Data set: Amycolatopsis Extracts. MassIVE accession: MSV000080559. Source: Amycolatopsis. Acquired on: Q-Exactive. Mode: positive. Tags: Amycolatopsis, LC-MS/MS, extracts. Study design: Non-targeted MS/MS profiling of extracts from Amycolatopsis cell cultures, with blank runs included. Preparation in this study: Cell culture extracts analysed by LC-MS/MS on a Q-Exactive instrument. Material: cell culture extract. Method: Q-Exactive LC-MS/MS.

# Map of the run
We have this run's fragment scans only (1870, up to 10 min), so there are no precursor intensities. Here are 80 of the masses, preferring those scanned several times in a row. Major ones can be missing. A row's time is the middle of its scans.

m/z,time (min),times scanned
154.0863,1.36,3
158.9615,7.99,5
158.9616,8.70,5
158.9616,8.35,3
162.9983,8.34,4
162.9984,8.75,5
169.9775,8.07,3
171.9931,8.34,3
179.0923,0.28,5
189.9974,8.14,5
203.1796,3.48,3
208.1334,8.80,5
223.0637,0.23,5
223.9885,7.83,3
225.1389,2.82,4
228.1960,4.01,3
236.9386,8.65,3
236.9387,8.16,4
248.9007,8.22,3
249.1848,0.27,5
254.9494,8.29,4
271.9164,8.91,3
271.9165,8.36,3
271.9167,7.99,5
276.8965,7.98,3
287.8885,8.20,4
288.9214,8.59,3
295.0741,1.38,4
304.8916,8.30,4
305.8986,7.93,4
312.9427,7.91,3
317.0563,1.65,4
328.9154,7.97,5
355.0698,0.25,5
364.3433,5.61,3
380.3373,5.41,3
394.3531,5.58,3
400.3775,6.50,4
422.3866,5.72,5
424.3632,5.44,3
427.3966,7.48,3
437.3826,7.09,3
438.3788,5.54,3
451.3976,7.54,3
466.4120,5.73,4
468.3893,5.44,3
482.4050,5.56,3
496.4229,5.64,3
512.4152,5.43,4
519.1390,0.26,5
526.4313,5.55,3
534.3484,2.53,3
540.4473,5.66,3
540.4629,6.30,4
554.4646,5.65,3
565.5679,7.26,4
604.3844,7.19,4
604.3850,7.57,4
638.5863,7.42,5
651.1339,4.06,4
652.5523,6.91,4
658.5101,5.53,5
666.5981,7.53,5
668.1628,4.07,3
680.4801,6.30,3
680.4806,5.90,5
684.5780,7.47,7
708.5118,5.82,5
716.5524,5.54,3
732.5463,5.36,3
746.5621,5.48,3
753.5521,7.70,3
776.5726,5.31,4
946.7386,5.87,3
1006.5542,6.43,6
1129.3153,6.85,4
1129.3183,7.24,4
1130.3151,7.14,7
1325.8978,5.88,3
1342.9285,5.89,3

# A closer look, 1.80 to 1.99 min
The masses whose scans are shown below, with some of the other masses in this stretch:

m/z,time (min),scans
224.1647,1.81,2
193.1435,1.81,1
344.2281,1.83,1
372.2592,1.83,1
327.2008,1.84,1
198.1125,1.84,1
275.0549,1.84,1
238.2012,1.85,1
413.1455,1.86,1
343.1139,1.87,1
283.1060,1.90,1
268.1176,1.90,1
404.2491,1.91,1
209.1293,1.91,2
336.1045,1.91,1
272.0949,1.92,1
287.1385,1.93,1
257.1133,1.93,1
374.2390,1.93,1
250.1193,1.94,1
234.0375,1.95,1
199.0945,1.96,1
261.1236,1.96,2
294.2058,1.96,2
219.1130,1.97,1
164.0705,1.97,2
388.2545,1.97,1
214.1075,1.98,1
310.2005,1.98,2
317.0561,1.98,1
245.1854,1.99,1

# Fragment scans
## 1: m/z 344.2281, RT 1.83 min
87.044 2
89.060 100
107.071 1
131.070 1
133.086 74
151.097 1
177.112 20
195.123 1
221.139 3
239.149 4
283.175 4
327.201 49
Best structure, with high confidence: heptaethylene glycol, OCCOCCOCCOCCOCCOCCOCCO (C14H30O8, [M+NH4]+). (p = 0.96). Class: Organooxygen compounds.
Peak formulas, by exact mass: 327.201 = C14H31O8+ (NH3 lost); 239.149 = C10H23O6+; 177.112 = C8H17O4+; 133.086 = C6H13O3+; 89.060 = C4H9O2+
Chance of each structure for C14H30O8 [M+NH4]+: heptaethylene glycol, OCCOCCOCCOCCOCCOCCOCCO 96%; not listed 4%

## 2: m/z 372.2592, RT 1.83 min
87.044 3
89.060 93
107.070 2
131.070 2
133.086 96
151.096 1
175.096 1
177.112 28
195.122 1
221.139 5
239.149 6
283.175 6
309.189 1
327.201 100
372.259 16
Likely formula C16H34O8 ([M+NH4]+, ion C16H38NO8+). (p = 0.96). Class: Organooxygen compounds.
Peak formulas, by exact mass: 372.259 = C16H38NO8+ precursor; 327.201 = C14H31O8+ (C2H7N lost); 283.175 = C12H27O7+ (C4H11NO lost); 239.149 = C10H23O6+; 177.112 = C8H17O4+; 133.086 = C6H13O3+; 89.060 = C4H9O2+
Chance of each structure for C16H34O8 [M+NH4]+: CCOCCOCCOCCOCCOCCOCCOCCO 20%; not listed 80%

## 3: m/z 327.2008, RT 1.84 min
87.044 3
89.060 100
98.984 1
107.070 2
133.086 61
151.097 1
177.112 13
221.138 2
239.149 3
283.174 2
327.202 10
Elutes with scan 1, and the two masses fit one molecule, C14H30O8, as [M+NH4]+ there and [M+H]+ here. So this ion is probably C14H31O8+.
Peak formulas, by exact mass: 327.202 = C14H31O8+ precursor; 177.112 = C8H17O4+; 133.086 = C6H13O3+; 89.060 = C4H9O2+

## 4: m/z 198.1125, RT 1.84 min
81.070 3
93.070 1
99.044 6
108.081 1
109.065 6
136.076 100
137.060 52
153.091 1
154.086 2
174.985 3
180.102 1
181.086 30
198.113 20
Ion formula C10H16NO3+; adduct and structure open. (p = 0.99).
Peak formulas, by exact mass: 198.113 = C10H16NO3+ precursor; 181.086 = C10H13O3+ (NH3 lost); 137.060 = C8H9O2+ (C2H7NO lost); 136.076 = C8H10NO+ (C2H6O2 lost); 109.065 = C7H9O+ (C3H7NO2 lost); 99.044 = C5H7O2+ (C5H9NO lost)

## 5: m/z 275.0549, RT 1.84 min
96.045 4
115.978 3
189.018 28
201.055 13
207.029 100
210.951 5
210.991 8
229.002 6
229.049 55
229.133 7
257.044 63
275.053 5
Ion formula C14H11O6+; adduct and structure open. (p = 0.98).
Peak formulas, by exact mass: 275.053 = C14H11O6+ precursor; 257.044 = C14H9O5+ (H2O lost); 229.049 = C13H9O4+ (CH2O2 lost); 207.029 = C10H7O5+ (C4H4O lost); 201.055 = C12H9O3+ (C2H2O3 lost)

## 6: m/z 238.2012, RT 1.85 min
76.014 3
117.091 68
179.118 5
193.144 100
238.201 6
Best ion formula, uncertain: C11H28NO4+. A better scan would help confirm this. (p = 0.72).
Peak formulas, by exact mass: 238.201 = C11H28NO4+ precursor; 193.144 = C9H21O4+ (C2H7N lost); 117.091 = C6H13O2+

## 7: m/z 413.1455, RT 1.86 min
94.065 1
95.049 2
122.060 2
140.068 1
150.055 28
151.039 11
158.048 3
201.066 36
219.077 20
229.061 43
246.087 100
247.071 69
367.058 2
Formula candidates: C20H21N4O6+ 0.55. The first would be C20H20N4O6 as [M+H]+. Under C20H21N4O6+: fragments: 247.071 C12H11N2O4+, 246.087 C12H12N3O3+, 229.061 C12H9N2O3+, 219.077 C11H11N2O3+, 201.066 C11H9N2O2+, 151.039 C8H7O3+, 150.055 C8H8NO2+.

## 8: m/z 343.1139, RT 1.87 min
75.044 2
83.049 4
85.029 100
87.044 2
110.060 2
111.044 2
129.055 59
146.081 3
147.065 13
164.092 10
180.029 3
Likely formula C14H15NO8 ([M+NH4]+, ion C14H19N2O8+). (p = 0.93).
Peak formulas, by exact mass: 164.092 = C6H14NO4+; 147.065 = C6H11O4+; 129.055 = C6H9O3+; 85.029 = C4H5O2+; 83.049 = C5H7O+
Chance of each structure for C14H15NO8 [M+NH4]+: CC1OC(Oc2cccc3c(=O)[nH]c(=O)oc23)C(O)C(O)C1O 27%; not listed 73%

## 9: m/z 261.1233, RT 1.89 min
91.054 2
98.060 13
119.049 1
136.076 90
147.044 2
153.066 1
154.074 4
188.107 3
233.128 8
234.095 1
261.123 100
Level 3: C14H16N2O3 | [M+H]+ | cyclo(tyrosyl-prolyl) or isomer | O=C1C(Cc2ccc(O)cc2)N=C(O)C2CCCN12. Class: Organic acids and derivatives > Carboxylic acids and derivatives.
Peak formulas, by exact mass: 261.123 = C14H17N2O3+ precursor; 233.128 = C13H17N2O2+ (CO lost); 188.107 = C12H14NO+ (C2H3NO2 lost); 147.044 = C9H7O2+; 136.076 = C8H10NO+; 119.049 = C8H7O+; 98.060 = C5H8NO+

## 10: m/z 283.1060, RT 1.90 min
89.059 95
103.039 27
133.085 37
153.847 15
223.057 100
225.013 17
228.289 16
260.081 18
Elutes with scan 9, and together they fit one molecule, C14H16N2O3, as [M+H]+ there and [M+Na]+ here. So this ion is probably C14H16N2NaO3+.

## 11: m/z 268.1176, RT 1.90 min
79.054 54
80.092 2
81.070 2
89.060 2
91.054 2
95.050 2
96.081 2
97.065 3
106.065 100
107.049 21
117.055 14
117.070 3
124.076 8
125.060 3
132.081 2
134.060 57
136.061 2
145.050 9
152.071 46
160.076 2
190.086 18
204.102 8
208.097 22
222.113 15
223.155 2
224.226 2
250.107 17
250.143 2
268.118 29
Ion formula C13H18NO5+; adduct and structure open. (p = 0.97).
Peak formulas, by exact mass: 268.118 = C13H18NO5+ precursor; 250.107 = C13H16NO4+ (H2O lost); 222.113 = C12H16NO3+ (CH2O2 lost); 208.097 = C11H14NO3+ (C2H4O2 lost); 204.102 = C12H14NO2+ (CH2O2 + H2O lost); 190.086 = C11H12NO2+ (C2H6O3 lost); 152.071 = C8H10NO2+; 145.050 = C6H9O4+; 134.060 = C8H8NO+; 124.076 = C7H10NO+; 117.055 = C5H9O3+; 107.049 = C7H7O+; 106.065 = C7H8N+; 79.054 = C6H7+

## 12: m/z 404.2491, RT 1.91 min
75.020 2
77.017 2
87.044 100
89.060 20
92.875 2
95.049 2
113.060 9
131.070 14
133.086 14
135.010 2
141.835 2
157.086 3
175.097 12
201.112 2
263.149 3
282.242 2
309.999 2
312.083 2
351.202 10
Low-mass fragments fit 89.060 C4H9O2+, 87.044 C4H7O2+.

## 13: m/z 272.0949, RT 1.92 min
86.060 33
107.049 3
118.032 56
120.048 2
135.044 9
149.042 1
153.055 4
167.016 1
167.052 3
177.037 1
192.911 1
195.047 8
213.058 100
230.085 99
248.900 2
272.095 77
Likely formula C12H17NO4S ([M+H]+, ion C12H18NO4S+). (p = 0.91).
Peak formulas, by exact mass: 272.095 = C12H18NO4S+ precursor; 230.085 = C10H16NO3S+ (C2H2O lost); 213.058 = C10H13O3S+ (C2H5NO lost); 195.047 = C10H11O2S+ (C2H7NO2 lost); 135.044 = C8H7O2+; 118.032 = C4H8NOS+; 86.060 = C4H8NO+

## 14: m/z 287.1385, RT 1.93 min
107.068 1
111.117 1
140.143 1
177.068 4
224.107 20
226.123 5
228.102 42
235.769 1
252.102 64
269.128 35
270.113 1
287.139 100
Likely formula C16H18N2O3 ([M+H]+, ion C16H19N2O3+). (p = 0.93).
Peak formulas, by exact mass: 287.139 = C16H19N2O3+ precursor; 269.128 = C16H17N2O2+ (H2O lost); 252.102 = C16H14NO2+ (H2O + NH3 lost); 228.102 = C14H14NO2+ (C2H5NO lost); 226.123 = C15H16NO+ (CH3NO2 lost); 224.107 = C15H14NO+ (CH5NO2 lost)
Chance of each structure for C16H18N2O3 [M+H]+: NC(=O)CC1(O)CCCN(C(=O)C#Cc2ccccc2)C1 (in silico) 5%; CCC1C(=O)c2c([nH]c3ccccc23)C(O)C1CC(N)=O 5%; 4-(4-anilinophenyl)-3,4-dihydroxybutanamide, NC(=O)CC(O)C(O)c1ccc(Nc2ccccc2)cc1 4%; not listed 86%

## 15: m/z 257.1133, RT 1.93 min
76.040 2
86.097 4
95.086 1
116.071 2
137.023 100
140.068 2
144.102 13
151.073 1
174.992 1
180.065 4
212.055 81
Best ion formula, uncertain: C11H17N2O5+. (p = 0.83).
Peak formulas, by exact mass: 212.055 = C9H10NO5+ (C2H7N lost); 180.065 = C9H10NO3+ (C2H7NO2 lost); 144.102 = C7H14NO2+; 137.023 = C7H5O3+

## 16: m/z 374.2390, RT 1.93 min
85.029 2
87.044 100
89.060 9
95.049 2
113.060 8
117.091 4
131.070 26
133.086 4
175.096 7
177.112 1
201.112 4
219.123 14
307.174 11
Best ion formula, uncertain: C15H36NO9+. (p = 0.66).
Peak formulas, by exact mass: 307.174 = C14H27O7+; 175.096 = C8H15O4+; 131.070 = C6H11O3+; 113.060 = C6H9O2+; 89.060 = C4H9O2+; 87.044 = C4H7O2+
Chance of each structure for C15H32O9 [M+NH4]+: COC(O)COCCOCCOCCOCCOCCOCCO 41%; not listed 59%

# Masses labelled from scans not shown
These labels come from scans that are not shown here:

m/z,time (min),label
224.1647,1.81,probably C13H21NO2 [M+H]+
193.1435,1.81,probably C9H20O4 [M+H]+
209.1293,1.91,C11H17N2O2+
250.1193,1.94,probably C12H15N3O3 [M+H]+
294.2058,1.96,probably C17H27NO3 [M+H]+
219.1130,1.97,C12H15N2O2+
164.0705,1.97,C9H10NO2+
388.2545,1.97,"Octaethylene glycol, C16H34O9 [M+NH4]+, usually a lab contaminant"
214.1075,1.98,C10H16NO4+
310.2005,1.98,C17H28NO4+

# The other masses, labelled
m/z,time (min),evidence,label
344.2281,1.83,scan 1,"heptaethylene glycol, C14H30O8 [M+NH4]+, usually a lab contaminant"
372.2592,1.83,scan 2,"probably C16H34O8 [M+NH4]+, in a PEG-type series, so probably a contaminant"
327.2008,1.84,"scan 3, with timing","probably [M+H]+ of the molecule that gives 344.2281 (heptaethylene glycol), usually a lab contaminant"
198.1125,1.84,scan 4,C10H16NO3+
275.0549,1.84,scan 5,C14H11O6+
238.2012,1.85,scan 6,tentatively C11H28NO4+
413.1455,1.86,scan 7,unknown
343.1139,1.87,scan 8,probably C14H15NO8 [M+NH4]+
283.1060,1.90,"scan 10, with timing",probably [M+Na]+ of the molecule that gives 261.1236 (tentatively cyclo(tyrosyl-prolyl) or an isomer)
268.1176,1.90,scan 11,C13H18NO5+
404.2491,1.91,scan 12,unknown
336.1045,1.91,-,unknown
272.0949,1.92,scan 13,probably C12H17NO4S [M+H]+
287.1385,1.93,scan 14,probably C16H18N2O3 [M+H]+
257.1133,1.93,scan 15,tentatively C11H17N2O5+
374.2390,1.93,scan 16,"tentatively C15H36NO9+, in a PEG-type series, so probably a contaminant"
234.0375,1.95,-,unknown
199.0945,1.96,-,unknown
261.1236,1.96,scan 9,"tentatively cyclo(tyrosyl-prolyl) or an isomer, C14H16N2O3 [M+H]+"
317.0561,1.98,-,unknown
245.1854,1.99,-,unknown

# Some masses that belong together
- At 1.83 min, 2 masses probably come from one molecule, heptaethylene glycol (C14H30O8), usually a lab contaminant: 344.2281 [M+NH4]+ and 327.2008 [M+H]+.
- At 1.96 min, 2 masses probably come from one molecule, tentatively cyclo(tyrosyl-prolyl) or an isomer (C14H16N2O3): 261.1236 [M+H]+ and 283.1060 [M+Na]+.